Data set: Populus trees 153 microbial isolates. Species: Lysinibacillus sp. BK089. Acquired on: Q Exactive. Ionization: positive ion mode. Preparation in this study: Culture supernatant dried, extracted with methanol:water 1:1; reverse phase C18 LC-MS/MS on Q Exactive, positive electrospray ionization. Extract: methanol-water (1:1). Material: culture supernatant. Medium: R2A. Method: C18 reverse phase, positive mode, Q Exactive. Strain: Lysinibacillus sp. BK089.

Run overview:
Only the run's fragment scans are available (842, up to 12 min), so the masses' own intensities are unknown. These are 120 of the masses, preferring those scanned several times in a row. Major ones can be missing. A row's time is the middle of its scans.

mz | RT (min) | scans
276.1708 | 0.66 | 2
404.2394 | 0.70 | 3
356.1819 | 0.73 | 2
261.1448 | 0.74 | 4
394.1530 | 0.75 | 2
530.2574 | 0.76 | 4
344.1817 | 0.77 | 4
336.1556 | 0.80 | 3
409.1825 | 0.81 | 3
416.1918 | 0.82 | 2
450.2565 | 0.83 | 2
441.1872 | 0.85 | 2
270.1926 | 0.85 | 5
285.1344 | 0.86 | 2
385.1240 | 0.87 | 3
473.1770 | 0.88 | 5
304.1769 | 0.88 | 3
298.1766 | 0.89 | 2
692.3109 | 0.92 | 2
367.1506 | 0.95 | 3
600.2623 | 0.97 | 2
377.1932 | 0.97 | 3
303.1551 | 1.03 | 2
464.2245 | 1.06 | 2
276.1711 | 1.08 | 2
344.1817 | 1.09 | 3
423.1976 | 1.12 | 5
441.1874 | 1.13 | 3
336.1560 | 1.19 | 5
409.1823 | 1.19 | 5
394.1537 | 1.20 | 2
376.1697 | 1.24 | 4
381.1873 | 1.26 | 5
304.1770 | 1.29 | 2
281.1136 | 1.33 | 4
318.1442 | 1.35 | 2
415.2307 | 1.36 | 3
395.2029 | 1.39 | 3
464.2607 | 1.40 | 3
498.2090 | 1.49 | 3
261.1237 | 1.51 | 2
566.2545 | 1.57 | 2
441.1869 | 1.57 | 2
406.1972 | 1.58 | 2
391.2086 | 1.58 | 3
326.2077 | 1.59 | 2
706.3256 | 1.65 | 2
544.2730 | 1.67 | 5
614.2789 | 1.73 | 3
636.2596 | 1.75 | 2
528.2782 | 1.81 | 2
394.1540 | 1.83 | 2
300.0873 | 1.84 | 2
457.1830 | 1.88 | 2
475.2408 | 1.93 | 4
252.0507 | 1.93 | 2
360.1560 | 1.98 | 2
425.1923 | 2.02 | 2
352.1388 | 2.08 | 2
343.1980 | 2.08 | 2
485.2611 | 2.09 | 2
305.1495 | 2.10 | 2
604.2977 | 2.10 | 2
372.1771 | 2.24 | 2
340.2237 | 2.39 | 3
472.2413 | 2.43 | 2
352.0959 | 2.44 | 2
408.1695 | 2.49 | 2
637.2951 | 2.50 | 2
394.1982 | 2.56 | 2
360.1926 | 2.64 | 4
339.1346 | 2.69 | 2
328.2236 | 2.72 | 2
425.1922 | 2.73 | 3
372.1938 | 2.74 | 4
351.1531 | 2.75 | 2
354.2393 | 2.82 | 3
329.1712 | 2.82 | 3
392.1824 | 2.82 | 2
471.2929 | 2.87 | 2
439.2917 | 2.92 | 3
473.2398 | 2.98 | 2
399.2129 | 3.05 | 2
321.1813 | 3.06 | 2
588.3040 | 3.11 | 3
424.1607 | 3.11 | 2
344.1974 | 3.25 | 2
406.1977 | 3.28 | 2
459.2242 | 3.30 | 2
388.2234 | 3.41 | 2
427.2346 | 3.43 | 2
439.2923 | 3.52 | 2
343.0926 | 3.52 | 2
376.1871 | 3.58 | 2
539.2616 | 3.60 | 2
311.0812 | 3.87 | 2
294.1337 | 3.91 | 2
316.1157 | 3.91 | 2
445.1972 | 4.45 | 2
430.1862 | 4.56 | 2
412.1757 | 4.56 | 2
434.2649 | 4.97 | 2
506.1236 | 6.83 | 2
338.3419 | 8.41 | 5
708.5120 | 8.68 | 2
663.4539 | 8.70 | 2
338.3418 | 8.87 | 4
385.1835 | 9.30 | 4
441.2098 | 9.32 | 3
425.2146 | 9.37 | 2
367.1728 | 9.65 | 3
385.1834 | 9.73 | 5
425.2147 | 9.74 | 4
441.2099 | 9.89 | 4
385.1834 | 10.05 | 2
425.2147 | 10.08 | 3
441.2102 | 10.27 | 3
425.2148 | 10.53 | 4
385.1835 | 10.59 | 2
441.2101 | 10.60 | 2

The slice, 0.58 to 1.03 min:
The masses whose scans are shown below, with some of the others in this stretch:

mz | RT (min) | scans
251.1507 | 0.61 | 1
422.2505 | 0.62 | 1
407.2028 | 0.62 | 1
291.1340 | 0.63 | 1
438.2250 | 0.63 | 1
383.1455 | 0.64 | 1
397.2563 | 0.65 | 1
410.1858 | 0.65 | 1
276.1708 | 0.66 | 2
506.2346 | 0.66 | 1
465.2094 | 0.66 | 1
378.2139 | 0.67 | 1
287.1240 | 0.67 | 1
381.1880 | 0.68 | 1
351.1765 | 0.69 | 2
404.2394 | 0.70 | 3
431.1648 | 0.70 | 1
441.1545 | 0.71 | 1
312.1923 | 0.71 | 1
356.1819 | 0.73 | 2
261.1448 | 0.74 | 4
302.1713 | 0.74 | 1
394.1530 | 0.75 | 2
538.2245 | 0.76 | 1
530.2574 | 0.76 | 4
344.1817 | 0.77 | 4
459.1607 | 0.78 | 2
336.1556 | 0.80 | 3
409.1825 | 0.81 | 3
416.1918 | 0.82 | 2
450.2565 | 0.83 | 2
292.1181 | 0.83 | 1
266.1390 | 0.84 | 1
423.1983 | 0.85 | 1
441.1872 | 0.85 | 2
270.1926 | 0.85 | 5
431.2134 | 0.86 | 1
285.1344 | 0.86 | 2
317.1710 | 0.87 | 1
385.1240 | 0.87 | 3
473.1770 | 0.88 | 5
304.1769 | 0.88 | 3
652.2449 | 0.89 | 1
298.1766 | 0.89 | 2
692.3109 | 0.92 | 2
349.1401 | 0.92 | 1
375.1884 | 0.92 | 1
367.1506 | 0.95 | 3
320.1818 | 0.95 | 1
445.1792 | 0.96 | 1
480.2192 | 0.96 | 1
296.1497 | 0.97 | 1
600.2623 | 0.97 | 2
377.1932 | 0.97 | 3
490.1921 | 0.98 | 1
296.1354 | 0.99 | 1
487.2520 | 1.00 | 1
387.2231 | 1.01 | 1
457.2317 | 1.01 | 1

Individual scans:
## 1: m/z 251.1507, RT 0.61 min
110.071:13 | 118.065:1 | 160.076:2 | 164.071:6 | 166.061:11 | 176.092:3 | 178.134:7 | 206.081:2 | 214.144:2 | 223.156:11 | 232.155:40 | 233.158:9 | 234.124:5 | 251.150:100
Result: Likely formula C12H18N4O2 ([M+H]+, ion C12H19N4O2+). A better scan would help confirm this.
Candidates for C12H18N4O2 [M+H]+, with the chance of each:
  Cyclo(histidyl-leucyl), CC(C)CC1NC(=O)C(Cc2cnc[nH]2)NC1=O (0.18)
  none of these (0.82)
Peak assignments:
  m/z 110.071 C5H8N3+ (loss of C7H11NO2)
  m/z 160.076 C10H10NO+ (loss of C2H9N3O)
  m/z 164.071 C9H10NO2+ (loss of C3H9N3)
  m/z 166.061 C7H8N3O2+ (loss of C5H11N)
  m/z 178.134 C10H16N3+ (loss of C2H3NO2)
  m/z 223.156 C11H19N4O+ (loss of CO)
  m/z 234.124 C12H16N3O2+ (loss of NH3)
  m/z 251.150 precursor

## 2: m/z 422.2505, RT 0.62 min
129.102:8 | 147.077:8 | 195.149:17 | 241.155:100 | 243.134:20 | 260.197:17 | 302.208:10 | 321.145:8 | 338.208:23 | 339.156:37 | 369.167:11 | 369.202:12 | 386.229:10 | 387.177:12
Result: Likely formula C18H35N3O8 ([M+H]+, ion C18H36N3O8+).
Peak assignments:
  m/z 147.077 C5H11N2O3+
  m/z 195.149 C11H19N2O+
  m/z 241.155 C12H21N2O3+ (loss of C6H15NO5)
  m/z 243.134 C11H19N2O4+ (loss of C7H17NO4)
  m/z 260.197 C12H26N3O3+ (loss of C6H10O5)
  m/z 302.208 C14H28N3O4+ (loss of C4H8O4)
  m/z 338.208 C17H28N3O4+
  m/z 369.202 C18H29N2O6+ (loss of 2 H2O + NH3)
  m/z 386.229 C18H32N3O6+ (loss of 2 H2O)

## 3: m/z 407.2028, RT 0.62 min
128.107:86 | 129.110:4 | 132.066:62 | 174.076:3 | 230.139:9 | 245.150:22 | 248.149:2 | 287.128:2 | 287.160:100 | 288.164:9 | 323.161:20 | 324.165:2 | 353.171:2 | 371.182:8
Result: Losses from the precursor: C6H10O5 to 245.150. Candidate ion formulas, none certain: C17H31N2O9+ 0.78. The first would be C17H30N2O9 as [M+H]+. Assuming C17H31N2O9+: assigned ions: 371.182 C17H27N2O7+, 323.161 C16H23N2O5+, 287.160 C13H23N2O5+, 245.150 C11H21N2O4+, 230.139 C11H20NO4+, 132.066 C5H10NO3+, 128.107 C7H14NO+. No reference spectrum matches.

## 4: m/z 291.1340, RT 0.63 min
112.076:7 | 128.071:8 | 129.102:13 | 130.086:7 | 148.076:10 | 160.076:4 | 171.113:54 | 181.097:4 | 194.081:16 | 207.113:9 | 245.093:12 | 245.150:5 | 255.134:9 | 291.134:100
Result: Likely formula C15H18N2O4 ([M+H]+, ion C15H19N2O4+).
Candidates for C15H18N2O4 [M+H]+, with the chance of each:
  2-(butanoylamino)-3-(5-hydroxy-1H-indol-3-yl)propanoic acid, CCCC(=O)NC(Cc1c[nH]c2ccc(O)cc12)C(=O)O (0.26)
  none of these (0.74)
Peak assignments:
  m/z 112.076 C6H10NO+ (loss of C9H9NO3)
  m/z 128.071 C6H10NO2+ (loss of C9H9NO2)
  m/z 130.086 C6H12NO2+ (loss of C9H7NO2)
  m/z 148.076 C9H10NO+ (loss of C6H9NO3)
  m/z 160.076 C10H10NO+ (loss of C5H9NO3)
  m/z 171.113 C8H15N2O2+ (loss of C7H4O2)
  m/z 181.097 C9H13N2O2+ (loss of C6H6O2)
  m/z 194.081 C10H12NO3+ (loss of C5H7NO)
  m/z 207.113 C11H15N2O2+ (loss of C4H4O2)
  m/z 245.093 C13H13N2O3+ (loss of C2H6O)
  m/z 291.134 precursor

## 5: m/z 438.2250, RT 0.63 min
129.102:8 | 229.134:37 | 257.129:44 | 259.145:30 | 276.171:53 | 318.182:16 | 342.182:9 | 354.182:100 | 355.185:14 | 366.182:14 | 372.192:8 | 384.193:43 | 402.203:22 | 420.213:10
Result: Likely formula C21H31N3O7 ([M+H]+, ion C21H32N3O7+).
Peak assignments:
  m/z 229.134 C14H17N2O+
  m/z 257.129 C15H17N2O2+ (loss of C6H15NO5)
  m/z 259.145 C15H19N2O2+ (loss of C6H13NO5)
  m/z 276.171 C15H22N3O2+ (loss of C6H10O5)
  m/z 318.182 C17H24N3O3+ (loss of C4H8O4)
  m/z 342.182 C19H24N3O3+
  m/z 354.182 C20H24N3O3+
  m/z 366.182 C21H24N3O3+
  m/z 372.192 C20H26N3O4+
  m/z 384.193 C21H26N3O4+ (loss of 3 H2O)
  m/z 402.203 C21H28N3O5+ (loss of 2 H2O)
  m/z 420.213 C21H30N3O6+ (loss of H2O)

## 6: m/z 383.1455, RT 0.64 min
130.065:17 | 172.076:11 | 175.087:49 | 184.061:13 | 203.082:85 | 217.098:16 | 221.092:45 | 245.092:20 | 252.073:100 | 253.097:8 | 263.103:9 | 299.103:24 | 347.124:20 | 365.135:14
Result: Best ion formula, uncertain: C17H23N2O8+.
Peak assignments:
  m/z 130.065 C9H8N+
  m/z 172.076 C11H10NO+
  m/z 175.087 C10H11N2O+
  m/z 184.061 C8H10NO4+ (loss of C9H13NO4)
  m/z 203.082 C11H11N2O2+ (loss of C6H12O6)
  m/z 217.098 C12H13N2O2+ (loss of C5H10O6)
  m/z 221.092 C11H13N2O3+ (loss of C6H10O5)
  m/z 245.092 C13H13N2O3+ (loss of C4H10O5)
  m/z 253.097 C15H13N2O2+
  m/z 263.103 C13H15N2O4+ (loss of C4H8O4)
  m/z 299.103 C16H15N2O4+
  m/z 347.124 C17H19N2O6+ (loss of 2 H2O)
  m/z 365.135 C17H21N2O7+ (loss of H2O)

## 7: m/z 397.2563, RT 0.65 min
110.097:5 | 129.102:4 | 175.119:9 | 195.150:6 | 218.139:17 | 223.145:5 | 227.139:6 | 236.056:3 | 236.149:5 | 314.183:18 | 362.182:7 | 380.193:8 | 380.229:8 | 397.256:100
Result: Best ion formula, uncertain: C18H33N6O4+. A better scan would help confirm this.
Peak assignments:
  m/z 110.097 C7H12N+
  m/z 175.119 C6H15N4O2+
  m/z 195.150 C11H19N2O+
  m/z 218.139 C10H20NO4+ (loss of C8H13N5)
  m/z 223.145 C12H19N2O2+ (loss of C6H14N4O2)
  m/z 227.139 C11H19N2O3+ (loss of C7H14N4O)
  m/z 314.183 C13H24N5O4+ (loss of C5H9N)
  m/z 380.229 C18H30N5O4+ (loss of NH3)
  m/z 397.256 precursor

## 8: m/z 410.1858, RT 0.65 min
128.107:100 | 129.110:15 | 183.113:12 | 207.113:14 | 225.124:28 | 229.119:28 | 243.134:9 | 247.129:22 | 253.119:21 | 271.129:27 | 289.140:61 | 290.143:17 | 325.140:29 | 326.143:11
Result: Low-mass fragments fit 128.107 C7H14NO+. Formula: undetermined. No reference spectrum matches.

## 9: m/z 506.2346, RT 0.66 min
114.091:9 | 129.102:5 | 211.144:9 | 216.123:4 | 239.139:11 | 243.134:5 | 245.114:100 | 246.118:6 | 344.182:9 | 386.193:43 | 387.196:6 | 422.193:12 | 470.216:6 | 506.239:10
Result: Likely formula C21H35N3O11 ([M+H]+, ion C21H36N3O11+).
Peak assignments:
  m/z 114.091 C6H12NO+
  m/z 211.144 C11H19N2O2+
  m/z 216.123 C10H18NO4+
  m/z 239.139 C12H19N2O3+
  m/z 243.134 C11H19N2O4+
  m/z 245.114 C10H17N2O5+
  m/z 344.182 C15H26N3O6+ (loss of C6H10O5)
  m/z 386.193 C17H28N3O7+ (loss of C4H8O4)
  m/z 422.193 C20H28N3O7+
  m/z 470.216 C21H32N3O9+ (loss of 2 H2O)
  m/z 506.239 precursor

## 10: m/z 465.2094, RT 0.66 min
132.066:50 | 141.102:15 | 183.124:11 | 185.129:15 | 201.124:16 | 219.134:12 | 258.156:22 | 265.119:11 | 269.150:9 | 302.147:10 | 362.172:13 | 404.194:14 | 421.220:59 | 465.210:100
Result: Likely formula C20H28N6O7 ([M+H]+, ion C20H29N6O7+).
Peak assignments:
  m/z 132.066 C5H10NO3+
  m/z 141.102 C7H13N2O+
  m/z 183.124 C8H15N4O+
  m/z 185.129 C9H17N2O2+
  m/z 201.124 C9H17N2O3+
  m/z 219.134 C9H19N2O4+
  m/z 258.156 C10H20N5O3+
  m/z 265.119 C13H17N2O4+
  m/z 269.150 C13H21N2O4+ (loss of C7H8N4O3)
  m/z 302.147 C11H20N5O5+ (loss of C9H9NO2)
  m/z 362.172 C18H24N3O5+ (loss of C2H5N3O2)
  m/z 404.194 C19H26N5O5+ (loss of CH3NO2)
  m/z 421.220 C19H29N6O5+ (loss of CO2)
  m/z 465.210 precursor

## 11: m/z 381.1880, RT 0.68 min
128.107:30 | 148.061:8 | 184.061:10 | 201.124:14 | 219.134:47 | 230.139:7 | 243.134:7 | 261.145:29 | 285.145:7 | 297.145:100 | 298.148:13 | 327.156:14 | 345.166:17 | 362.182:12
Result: Best ion formula, uncertain: C15H29N2O9+.
Peak assignments:
  m/z 128.107 C7H14NO+
  m/z 148.061 C5H10NO4+
  m/z 184.061 C8H10NO4+
  m/z 201.124 C9H17N2O3+ (loss of C6H12O6)
  m/z 219.134 C9H19N2O4+ (loss of C6H10O5)
  m/z 230.139 C11H20NO4+ (loss of C4H9NO5)
  m/z 243.134 C11H19N2O4+ (loss of C4H10O5)
  m/z 261.145 C11H21N2O5+ (loss of C4H8O4)
  m/z 285.145 C13H21N2O5+
  m/z 297.145 C14H21N2O5+
  m/z 327.156 C15H23N2O6+ (loss of 3 H2O)
  m/z 345.166 C15H25N2O7+ (loss of 2 H2O)

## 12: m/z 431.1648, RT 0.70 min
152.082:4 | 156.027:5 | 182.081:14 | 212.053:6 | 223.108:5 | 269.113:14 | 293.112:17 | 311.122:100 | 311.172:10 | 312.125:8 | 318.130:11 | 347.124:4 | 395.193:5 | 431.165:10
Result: Likely formula C18H26N2O10 ([M+H]+, ion C18H27N2O10+). Likely class: Carboxylic acids and derivatives. A better scan would help confirm this.
Peak assignments:
  m/z 182.081 C9H12NO3+
  m/z 223.108 C11H15N2O3+
  m/z 269.113 C12H17N2O5+ (loss of C6H10O5)
  m/z 318.130 C14H22O8+•
  m/z 347.124 C17H19N2O6+
  m/z 431.165 precursor

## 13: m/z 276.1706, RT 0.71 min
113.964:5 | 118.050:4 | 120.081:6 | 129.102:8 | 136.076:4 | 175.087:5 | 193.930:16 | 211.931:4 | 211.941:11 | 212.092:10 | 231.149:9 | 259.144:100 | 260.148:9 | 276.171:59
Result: Best ion formula, uncertain: C15H22N3O2+.
Candidates for C15H21N3O2 [M+H]+, with the chance of each:
  3-(4-aminobutyl)-6-benzylpiperazine-2,5-dione, NCCCCC1NC(=O)C(Cc2ccccc2)NC1=O (0.28)
  none of these (0.72)
Peak assignments:
  m/z 136.076 C8H10NO+ (loss of C7H12N2O)
  m/z 175.087 C10H11N2O+ (loss of C5H11NO)
  m/z 231.149 C14H19N2O+ (loss of CH3NO)
  m/z 259.144 C15H19N2O2+ (loss of NH3)
  m/z 276.171 precursor

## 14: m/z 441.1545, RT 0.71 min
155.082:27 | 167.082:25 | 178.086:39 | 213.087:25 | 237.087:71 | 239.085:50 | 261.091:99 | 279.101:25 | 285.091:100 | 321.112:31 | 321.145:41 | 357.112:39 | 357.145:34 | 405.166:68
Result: Losses from the precursor: C6H10O5 to 279.101, C6H12O6 to 261.091. Low-mass fragments fit 167.082 C8H11N2O2+, 155.082 C7H11N2O2+. Formula: undetermined. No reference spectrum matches.

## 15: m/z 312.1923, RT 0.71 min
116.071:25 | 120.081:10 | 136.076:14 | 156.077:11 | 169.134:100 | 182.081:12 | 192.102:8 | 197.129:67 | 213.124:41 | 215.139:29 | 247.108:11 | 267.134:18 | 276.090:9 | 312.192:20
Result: [M+H]+ of C15H25N3O4; a weak lead is Val-pro-pro, CC(C)C(N)C(=O)N1CCCC1C(=O)N1CCCC1C(=O)O or something close to it. A better scan would help confirm this.
Candidates for C15H25N3O4 [M+H]+, with the chance of each:
  Val-pro-pro, CC(C)C(N)C(=O)N1CCCC1C(=O)N1CCCC1C(=O)O (0.16)
  none of these (0.84)
Peak assignments:
  m/z 116.071 C5H10NO2+ (loss of C10H16N2O2)
  m/z 136.076 C8H10NO+ (loss of C7H16N2O3)
  m/z 156.077 C6H10N3O2+ (loss of C9H16O2)
  m/z 169.134 C9H17N2O+ (loss of C6H9NO3)
  m/z 182.081 C9H12NO3+ (loss of C6H14N2O)
  m/z 192.102 C11H14NO2+ (loss of C4H12N2O2)
  m/z 197.129 C10H17N2O2+ (loss of C5H9NO2)
  m/z 213.124 C10H17N2O3+ (loss of C5H9NO)
  m/z 215.139 C10H19N2O3+ (loss of C5H7NO)
  m/z 267.134 C13H19N2O4+ (loss of C2H7N)
  m/z 312.192 precursor

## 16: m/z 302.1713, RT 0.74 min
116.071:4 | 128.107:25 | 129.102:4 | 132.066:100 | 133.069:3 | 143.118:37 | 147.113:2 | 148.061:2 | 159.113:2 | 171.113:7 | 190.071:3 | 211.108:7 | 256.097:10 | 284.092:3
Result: Likely formula C13H23N3O5 ([M+H]+, ion C13H24N3O5+). Likely class: Carboxylic acids and derivatives.
Candidates for C13H23N3O5 [M+H]+, with the chance of each:
  CC(C)CC(NC(=O)CN)C(=O)N1CC(O)CC1C(=O)O (0.10)
  CCC(C)C(NC(=O)CN)C(=O)N1CC(O)CC1C(=O)O (in silico) (0.05)
  none of these (0.85)
Peak assignments:
  m/z 116.071 C5H10NO2+ (loss of C8H14N2O3)
  m/z 128.107 C7H14NO+ (loss of C6H10N2O4)
  m/z 132.066 C5H10NO3+ (loss of C8H14N2O2)
  m/z 143.118 C7H15N2O+ (loss of C6H9NO4)
  m/z 171.113 C8H15N2O2+ (loss of C5H9NO3)
  m/z 211.108 C10H15N2O3+ (loss of C3H9NO2)

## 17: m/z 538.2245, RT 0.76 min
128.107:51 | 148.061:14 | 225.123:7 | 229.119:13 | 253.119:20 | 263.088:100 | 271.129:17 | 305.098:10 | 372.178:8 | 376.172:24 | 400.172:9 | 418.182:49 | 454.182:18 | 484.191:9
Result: Likely formula C21H35N3O13 ([M+H]+, ion C21H36N3O13+).
Peak assignments:
  m/z 128.107 C7H14NO+
  m/z 148.061 C5H10NO4+
  m/z 225.123 C11H17N2O3+
  m/z 229.119 C10H17N2O4+
  m/z 253.119 C12H17N2O4+
  m/z 263.088 C9H15N2O7+
  m/z 271.129 C12H19N2O5+
  m/z 305.098 C11H17N2O8+
  m/z 376.172 C15H26N3O8+ (loss of C6H10O5)
  m/z 400.172 C17H26N3O8+ (loss of C4H10O5)
  m/z 418.182 C17H28N3O9+ (loss of C4H8O4)
  m/z 454.182 C20H28N3O9+
  m/z 484.191 C21H30N3O10+ (loss of 3 H2O)

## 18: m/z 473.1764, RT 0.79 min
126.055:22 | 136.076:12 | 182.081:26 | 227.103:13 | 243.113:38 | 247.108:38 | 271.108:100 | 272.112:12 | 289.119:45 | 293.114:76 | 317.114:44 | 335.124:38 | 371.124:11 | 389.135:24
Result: Likely formula C20H28N2O11 ([M+H]+, ion C20H29N2O11+).
Peak assignments:
  m/z 126.055 C6H8NO2+
  m/z 136.076 C8H10NO+
  m/z 182.081 C9H12NO3+
  m/z 227.103 C10H15N2O4+
  m/z 243.113 C14H15N2O2+
  m/z 247.108 C13H15N2O3+
  m/z 289.119 C15H17N2O4+ (loss of C5H12O7)
  m/z 293.114 C14H17N2O5+ (loss of C6H12O6)
  m/z 335.124 C16H19N2O6+ (loss of C4H10O5)
  m/z 371.124 C19H19N2O6+
  m/z 389.135 C19H21N2O7+

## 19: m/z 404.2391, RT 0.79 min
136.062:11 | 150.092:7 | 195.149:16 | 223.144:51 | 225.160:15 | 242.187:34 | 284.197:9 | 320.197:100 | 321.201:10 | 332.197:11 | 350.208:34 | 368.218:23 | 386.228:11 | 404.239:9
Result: Appears at about the same time as scan 2, and together they fit one molecule, C18H35N3O8, as [M+H]+ there and [M+H-H2O]+ here. That would make the ion C18H34N3O7+.
Peak assignments:
  m/z 150.092 C9H12NO+
  m/z 195.149 C11H19N2O+
  m/z 223.144 C12H19N2O2+ (loss of C6H15NO5)
  m/z 225.160 C12H21N2O2+ (loss of C6H13NO5)
  m/z 242.187 C12H24N3O2+ (loss of C6H10O5)
  m/z 284.197 C14H26N3O3+ (loss of C4H8O4)
  m/z 320.197 C17H26N3O3+
  m/z 332.197 C18H26N3O3+
  m/z 350.208 C18H28N3O4+ (loss of 3 H2O)
  m/z 368.218 C18H30N3O5+ (loss of 2 H2O)
  m/z 386.228 C18H32N3O6+ (loss of H2O)
  m/z 404.239 precursor

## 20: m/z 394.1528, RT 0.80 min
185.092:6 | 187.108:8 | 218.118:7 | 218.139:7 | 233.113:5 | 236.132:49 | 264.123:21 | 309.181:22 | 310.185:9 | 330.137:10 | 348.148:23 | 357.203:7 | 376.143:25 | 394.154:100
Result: Losses from the precursor: H2O to 376.143, CH2O2 to 348.148, CH2O2 + H2O to 330.137. Candidate ion formulas, none certain: C19H25ClN3O4+ 0.32; C18H25N3O5P+ 0.10. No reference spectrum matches.

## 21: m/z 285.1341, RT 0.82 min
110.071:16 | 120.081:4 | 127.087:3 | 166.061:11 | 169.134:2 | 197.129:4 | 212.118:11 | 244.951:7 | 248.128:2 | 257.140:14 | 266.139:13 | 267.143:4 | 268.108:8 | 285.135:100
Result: [M+H]+ of C15H16N4O2; a weak lead is CYCLO(-HIS-PHE), O=C1NC(Cc2cnc[nH]2)C(=O)NC1Cc1ccccc1 or something close to it. Likely class: Carboxylic acids and derivatives.
Peak assignments:
  m/z 110.071 C5H8N3+ (loss of C10H9NO2)
  m/z 127.087 C6H11N2O+ (loss of C9H6N2O)
  m/z 166.061 C7H8N3O2+ (loss of C8H9N)
  m/z 212.118 C13H14N3+ (loss of C2H3NO2)
  m/z 257.140 C14H17N4O+ (loss of CO)
  m/z 268.108 C15H14N3O2+ (loss of NH3)
  m/z 285.135 precursor

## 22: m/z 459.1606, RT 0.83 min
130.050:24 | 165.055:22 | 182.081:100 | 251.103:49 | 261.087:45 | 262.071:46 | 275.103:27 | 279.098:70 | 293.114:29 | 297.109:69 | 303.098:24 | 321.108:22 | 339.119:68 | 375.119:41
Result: Likely formula C19H26N2O11 ([M+H]+, ion C19H27N2O11+). Likely class: Carboxylic acids and derivatives.
Peak assignments:
  m/z 130.050 C5H8NO3+
  m/z 165.055 C9H9O3+
  m/z 182.081 C9H12NO3+
  m/z 251.103 C12H15N2O4+
  m/z 261.087 C13H13N2O4+ (loss of C6H14O7)
  m/z 262.071 C13H12NO5+ (loss of C6H15NO6)
  m/z 275.103 C14H15N2O4+ (loss of C5H12O7)
  m/z 279.098 C13H15N2O5+ (loss of C6H12O6)
  m/z 293.114 C14H17N2O5+ (loss of C5H10O6)
  m/z 297.109 C13H17N2O6+ (loss of C6H10O5)
  m/z 321.108 C15H17N2O6+ (loss of C4H10O5)
  m/z 339.119 C15H19N2O7+ (loss of C4H8O4)
  m/z 375.119 C18H19N2O7+

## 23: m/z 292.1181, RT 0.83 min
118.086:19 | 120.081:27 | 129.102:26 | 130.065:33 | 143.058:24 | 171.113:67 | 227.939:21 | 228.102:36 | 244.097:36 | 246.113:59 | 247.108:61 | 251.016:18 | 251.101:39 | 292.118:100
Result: Best ion formula, uncertain: C15H18NO5+.
Peak assignments:
  m/z 118.086 C5H12NO2+ (loss of C10H6O3)
  m/z 130.065 C9H8N+ (loss of C6H10O5)
  m/z 228.102 C14H14NO2+ (loss of CH2O2 + H2O)
  m/z 244.097 C14H14NO3+ (loss of CH4O2)
  m/z 246.113 C14H16NO3+ (loss of CH2O2)
  m/z 292.118 precursor

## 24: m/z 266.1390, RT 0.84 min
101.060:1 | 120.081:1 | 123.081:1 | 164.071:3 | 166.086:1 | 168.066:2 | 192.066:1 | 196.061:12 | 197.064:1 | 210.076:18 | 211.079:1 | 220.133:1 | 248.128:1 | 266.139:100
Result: Composition C14H20NO4+; not identified further.
Peak assignments:
  m/z 101.060 C5H9O2+ (loss of C9H11NO2)
  m/z 164.071 C9H10NO2+ (loss of C5H10O2)
  m/z 166.086 C9H12NO2+ (loss of C5H8O2)
  m/z 168.066 C8H10NO3+ (loss of C6H10O)
  m/z 196.061 C9H10NO4+ (loss of C5H10)
  m/z 210.076 C10H12NO4+ (loss of C4H8)
  m/z 220.133 C13H18NO2+ (loss of CH2O2)
  m/z 248.128 C14H18NO3+ (loss of H2O)
  m/z 266.139 precursor

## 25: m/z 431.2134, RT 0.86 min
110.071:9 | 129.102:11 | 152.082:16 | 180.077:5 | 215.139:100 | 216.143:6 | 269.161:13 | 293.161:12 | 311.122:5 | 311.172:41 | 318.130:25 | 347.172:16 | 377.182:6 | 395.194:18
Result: Losses from the precursor: 2 H2O to 395.194, C6H10O5 to 269.161. Candidate ion formulas, none certain: C18H31N4O8+ 0.71. The first would be C18H30N4O8 as [M+H]+. Assuming C18H31N4O8+: assigned product ions: 395.194 C18H27N4O6+, 377.182 C18H25N4O5+, 347.172 C17H23N4O4+, 318.130 C12H20N3O7+, 311.172 C14H23N4O4+, 269.161 C12H21N4O3+, 215.139 C10H19N2O3+, 180.077 C8H10N3O2+, 152.082 C7H10N3O+, 110.071 C5H8N3+. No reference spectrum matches.

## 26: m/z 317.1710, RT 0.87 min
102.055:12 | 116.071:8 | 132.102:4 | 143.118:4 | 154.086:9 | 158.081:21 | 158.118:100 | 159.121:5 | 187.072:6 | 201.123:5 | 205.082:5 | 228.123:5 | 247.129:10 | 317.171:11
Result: Likely formula C14H24N2O6 ([M+H]+, ion C14H25N2O6+). Likely class: Carboxylic acids and derivatives.
Peak assignments:
  m/z 102.055 C4H8NO2+
  m/z 116.071 C5H10NO2+
  m/z 132.102 C6H14NO2+ (loss of C8H11NO4)
  m/z 143.118 C7H15N2O+ (loss of C7H10O5)
  m/z 154.086 C8H12NO2+ (loss of C6H13NO4)
  m/z 158.081 C7H12NO3+ (loss of C7H13NO3)
  m/z 158.118 C8H16NO2+ (loss of C6H9NO4)
  m/z 187.072 C7H11N2O4+ (loss of C7H14O2)
  m/z 201.123 C9H17N2O3+ (loss of C5H8O3)
  m/z 205.082 C7H13N2O5+ (loss of C7H12O)
  m/z 228.123 C11H18NO4+ (loss of C3H7NO2)
  m/z 247.129 C10H19N2O5+ (loss of C4H6O)
  m/z 317.171 precursor

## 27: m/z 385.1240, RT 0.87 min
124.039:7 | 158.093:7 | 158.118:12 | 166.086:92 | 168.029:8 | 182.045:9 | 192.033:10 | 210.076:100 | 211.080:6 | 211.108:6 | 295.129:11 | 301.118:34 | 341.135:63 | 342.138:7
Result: Losses from the precursor: CO2 to 341.135. Low-mass fragments fit 158.118 C8H16NO2+, 158.093 C6H12N3O2+, 124.039 C6H6NO2+. Formula: undetermined. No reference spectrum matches.

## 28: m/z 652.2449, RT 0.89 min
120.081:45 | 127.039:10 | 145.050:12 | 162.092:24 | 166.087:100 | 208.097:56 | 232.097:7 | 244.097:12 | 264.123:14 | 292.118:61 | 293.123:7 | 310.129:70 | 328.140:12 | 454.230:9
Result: Composition C27H42NO17+; not identified further.
Peak assignments:
  m/z 127.039 C6H7O3+
  m/z 145.050 C6H9O4+
  m/z 162.092 C10H12NO+
  m/z 166.087 C9H12NO2+
  m/z 208.097 C11H14NO3+
  m/z 232.097 C13H14NO3+
  m/z 244.097 C14H14NO3+
  m/z 264.123 C14H18NO4+
  m/z 292.118 C15H18NO5+
  m/z 310.129 C15H20NO6+
  m/z 328.140 C15H22NO7+
  m/z 454.230 C19H36NO11+ (loss of C8H6O6)

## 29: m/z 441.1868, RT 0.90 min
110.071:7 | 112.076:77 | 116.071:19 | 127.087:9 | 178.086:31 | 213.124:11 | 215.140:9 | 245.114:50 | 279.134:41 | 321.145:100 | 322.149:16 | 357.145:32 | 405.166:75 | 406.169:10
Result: Likely formula C20H28N2O9 ([M+H]+, ion C20H29N2O9+). Likely class: Carboxylic acids and derivatives.
Peak assignments:
  m/z 112.076 C6H10NO+
  m/z 116.071 C5H10NO2+
  m/z 127.087 C6H11N2O+
  m/z 178.086 C10H12NO2+
  m/z 213.124 C10H17N2O3+
  m/z 215.140 C10H19N2O3+
  m/z 245.114 C10H17N2O5+ (loss of C10H12O4)
  m/z 279.134 C14H19N2O4+ (loss of C6H10O5)
  m/z 321.145 C16H21N2O5+ (loss of C4H8O4)
  m/z 357.145 C19H21N2O5+
  m/z 405.166 C20H25N2O7+ (loss of 2 H2O)

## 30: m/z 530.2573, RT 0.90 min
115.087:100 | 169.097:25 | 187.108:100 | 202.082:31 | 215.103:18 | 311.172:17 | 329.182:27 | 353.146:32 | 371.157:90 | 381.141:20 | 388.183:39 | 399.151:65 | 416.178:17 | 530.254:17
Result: Likely formula C21H35N7O9 ([M+H]+, ion C21H36N7O9+). Likely class: Polypeptides.
Peak assignments:
  m/z 115.087 C5H11N2O+
  m/z 169.097 C8H13N2O2+
  m/z 187.108 C8H15N2O3+
  m/z 202.082 C7H12N3O4+
  m/z 215.103 C9H15N2O4+
  m/z 311.172 C14H23N4O4+
  m/z 353.146 C15H21N4O6+ (loss of C6H15N3O3)
  m/z 371.157 C15H23N4O7+ (loss of C6H13N3O2)
  m/z 381.141 C16H21N4O7+ (loss of C5H15N3O2)
  m/z 388.183 C15H26N5O7+ (loss of C6H10N2O2)
  m/z 399.151 C16H23N4O8+ (loss of C5H13N3O)
  m/z 416.178 C16H26N5O8+ (loss of C5H10N2O)
  m/z 530.254 precursor

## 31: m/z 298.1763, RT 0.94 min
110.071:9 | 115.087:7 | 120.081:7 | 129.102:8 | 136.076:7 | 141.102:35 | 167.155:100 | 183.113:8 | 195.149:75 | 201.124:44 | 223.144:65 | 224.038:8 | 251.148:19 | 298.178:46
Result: Best ion formula, uncertain: C14H24N3O4+.
Peak assignments:
  m/z 110.071 C5H8N3+ (loss of C9H16O4)
  m/z 115.087 C5H11N2O+ (loss of C9H13NO3)
  m/z 136.076 C8H10NO+ (loss of C6H14N2O3)
  m/z 141.102 C7H13N2O+ (loss of C7H11NO3)
  m/z 167.155 C10H19N2+ (loss of C4H5NO4)
  m/z 183.113 C9H15N2O2+ (loss of C5H9NO2)
  m/z 195.149 C11H19N2O+ (loss of C3H5NO3)
  m/z 201.124 C9H17N2O3+ (loss of C5H7NO)
  m/z 223.144 C12H19N2O2+ (loss of C2H5NO2)
  m/z 298.178 precursor

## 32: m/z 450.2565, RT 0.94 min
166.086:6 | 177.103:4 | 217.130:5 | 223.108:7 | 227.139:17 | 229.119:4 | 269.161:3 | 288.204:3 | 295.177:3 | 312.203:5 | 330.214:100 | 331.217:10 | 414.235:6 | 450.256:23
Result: Formula: undetermined. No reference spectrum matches.

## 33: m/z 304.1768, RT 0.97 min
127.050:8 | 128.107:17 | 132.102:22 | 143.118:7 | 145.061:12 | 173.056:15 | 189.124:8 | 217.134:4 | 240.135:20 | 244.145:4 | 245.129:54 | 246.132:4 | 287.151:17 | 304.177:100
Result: [M+H]+ of C15H21N5O2; a weak lead is N=C(N)NCCCC1NC(=O)C(Cc2ccccc2)NC1=O or something close to it.
Peak assignments:
  m/z 127.050 C5H7N2O2+ (loss of C10H15N3)
  m/z 128.107 C7H14NO+ (loss of C8H8N4O)
  m/z 132.102 C6H14NO2+ (loss of C9H8N4)
  m/z 143.118 C7H15N2O+ (loss of C8H7N3O)
  m/z 217.134 C13H17N2O+ (loss of C2H5N3O)
  m/z 244.145 C14H18N3O+ (loss of CH4N2O)
  m/z 245.129 C14H17N2O2+ (loss of CH5N3)
  m/z 287.151 C15H19N4O2+ (loss of NH3)
  m/z 304.177 precursor

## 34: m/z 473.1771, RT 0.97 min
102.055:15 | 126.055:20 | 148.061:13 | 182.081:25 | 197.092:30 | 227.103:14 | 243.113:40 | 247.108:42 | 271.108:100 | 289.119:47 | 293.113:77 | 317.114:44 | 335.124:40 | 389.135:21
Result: Likely formula C20H28N2O11 ([M+H]+, ion C20H29N2O11+).
Peak assignments:
  m/z 102.055 C4H8NO2+
  m/z 126.055 C6H8NO2+
  m/z 148.061 C5H10NO4+
  m/z 182.081 C9H12NO3+
  m/z 197.092 C9H13N2O3+
  m/z 227.103 C10H15N2O4+
  m/z 243.113 C14H15N2O2+
  m/z 247.108 C13H15N2O3+
  m/z 289.119 C15H17N2O4+ (loss of C5H12O7)
  m/z 293.113 C14H17N2O5+ (loss of C6H12O6)
  m/z 335.124 C16H19N2O6+ (loss of C4H10O5)
  m/z 389.135 C19H21N2O7+

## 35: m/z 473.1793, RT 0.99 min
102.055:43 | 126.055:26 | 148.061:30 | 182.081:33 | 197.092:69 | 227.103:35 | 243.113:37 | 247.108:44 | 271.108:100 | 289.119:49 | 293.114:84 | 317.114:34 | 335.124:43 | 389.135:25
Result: Likely formula C20H28N2O11 ([M+H]+, ion C20H29N2O11+).
Peak assignments:
  m/z 102.055 C4H8NO2+
  m/z 126.055 C6H8NO2+
  m/z 148.061 C5H10NO4+
  m/z 182.081 C9H12NO3+
  m/z 197.092 C9H13N2O3+
  m/z 227.103 C10H15N2O4+
  m/z 243.113 C14H15N2O2+
  m/z 247.108 C13H15N2O3+
  m/z 289.119 C15H17N2O4+ (loss of C5H12O7)
  m/z 293.114 C14H17N2O5+ (loss of C6H12O6)
  m/z 335.124 C16H19N2O6+ (loss of C4H10O5)
  m/z 389.135 C19H21N2O7+

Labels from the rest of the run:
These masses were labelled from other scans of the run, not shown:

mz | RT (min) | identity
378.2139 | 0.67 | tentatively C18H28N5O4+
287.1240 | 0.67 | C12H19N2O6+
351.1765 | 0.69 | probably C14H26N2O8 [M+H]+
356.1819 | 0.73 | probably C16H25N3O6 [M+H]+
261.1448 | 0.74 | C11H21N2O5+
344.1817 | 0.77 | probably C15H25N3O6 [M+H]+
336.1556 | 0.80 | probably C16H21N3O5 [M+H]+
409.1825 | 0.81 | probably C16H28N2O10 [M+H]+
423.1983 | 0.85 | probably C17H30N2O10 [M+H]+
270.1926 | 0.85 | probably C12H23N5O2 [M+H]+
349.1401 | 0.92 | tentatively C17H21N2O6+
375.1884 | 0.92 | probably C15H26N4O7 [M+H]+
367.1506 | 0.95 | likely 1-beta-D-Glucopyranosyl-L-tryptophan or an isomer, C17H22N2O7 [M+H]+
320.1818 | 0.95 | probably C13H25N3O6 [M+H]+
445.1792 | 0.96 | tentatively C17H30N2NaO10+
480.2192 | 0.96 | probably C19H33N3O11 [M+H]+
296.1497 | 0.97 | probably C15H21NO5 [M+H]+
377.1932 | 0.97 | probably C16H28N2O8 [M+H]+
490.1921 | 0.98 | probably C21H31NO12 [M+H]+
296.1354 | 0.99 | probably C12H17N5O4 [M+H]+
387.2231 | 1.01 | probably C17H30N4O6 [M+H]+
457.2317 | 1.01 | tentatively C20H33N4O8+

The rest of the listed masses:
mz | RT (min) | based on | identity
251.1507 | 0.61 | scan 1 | probably C12H18N4O2 [M+H]+
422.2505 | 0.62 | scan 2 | probably C18H35N3O8 [M+H]+
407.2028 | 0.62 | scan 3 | unknown
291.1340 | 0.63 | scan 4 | probably C15H18N2O4 [M+H]+
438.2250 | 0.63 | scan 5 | probably C21H31N3O7 [M+H]+
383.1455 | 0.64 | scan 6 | tentatively C17H23N2O8+
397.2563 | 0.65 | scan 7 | tentatively C18H33N6O4+
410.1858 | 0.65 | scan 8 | unknown
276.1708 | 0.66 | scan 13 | tentatively C15H22N3O2+
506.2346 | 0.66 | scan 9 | probably C21H35N3O11 [M+H]+
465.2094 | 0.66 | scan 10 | probably C20H28N6O7 [M+H]+
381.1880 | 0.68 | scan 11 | tentatively C15H29N2O9+
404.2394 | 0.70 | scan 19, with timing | probably [M+H-H2O]+ of the molecule that gives 422.2505 (C18H35N3O8)
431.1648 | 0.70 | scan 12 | probably C18H26N2O10 [M+H]+
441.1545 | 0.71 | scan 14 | unknown
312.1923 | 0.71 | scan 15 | tentatively Val-pro-pro or an isomer, C15H25N3O4 [M+H]+
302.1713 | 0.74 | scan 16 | probably C13H23N3O5 [M+H]+
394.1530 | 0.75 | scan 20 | unknown
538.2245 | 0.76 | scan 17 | probably C21H35N3O13 [M+H]+
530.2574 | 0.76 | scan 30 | probably C21H35N7O9 [M+H]+
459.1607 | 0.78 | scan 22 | probably C19H26N2O11 [M+H]+
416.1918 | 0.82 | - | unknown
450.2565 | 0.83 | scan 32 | unknown
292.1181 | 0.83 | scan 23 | tentatively C15H18NO5+
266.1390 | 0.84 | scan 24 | C14H20NO4+
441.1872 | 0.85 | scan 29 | probably C20H28N2O9 [M+H]+
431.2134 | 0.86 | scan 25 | unknown
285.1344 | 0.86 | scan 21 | tentatively CYCLO(-HIS-PHE) or an isomer, C15H16N4O2 [M+H]+
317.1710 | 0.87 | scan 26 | probably C14H24N2O6 [M+H]+
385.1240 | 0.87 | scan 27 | unknown
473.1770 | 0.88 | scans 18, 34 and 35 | probably C20H28N2O11 [M+H]+
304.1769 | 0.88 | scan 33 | tentatively N=C(N)NCCCC1NC(=O)C(Cc2ccccc2)NC1=O or an isomer, C15H21N5O2 [M+H]+
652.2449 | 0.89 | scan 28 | C27H42NO17+
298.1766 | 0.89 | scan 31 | tentatively C14H24N3O4+
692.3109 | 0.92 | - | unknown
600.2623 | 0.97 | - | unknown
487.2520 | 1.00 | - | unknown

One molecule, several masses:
- At 0.62 min, 2 masses probably come from one molecule, C18H35N3O8: 422.2505 [M+H]+ and 404.2394 [M+H-H2O]+.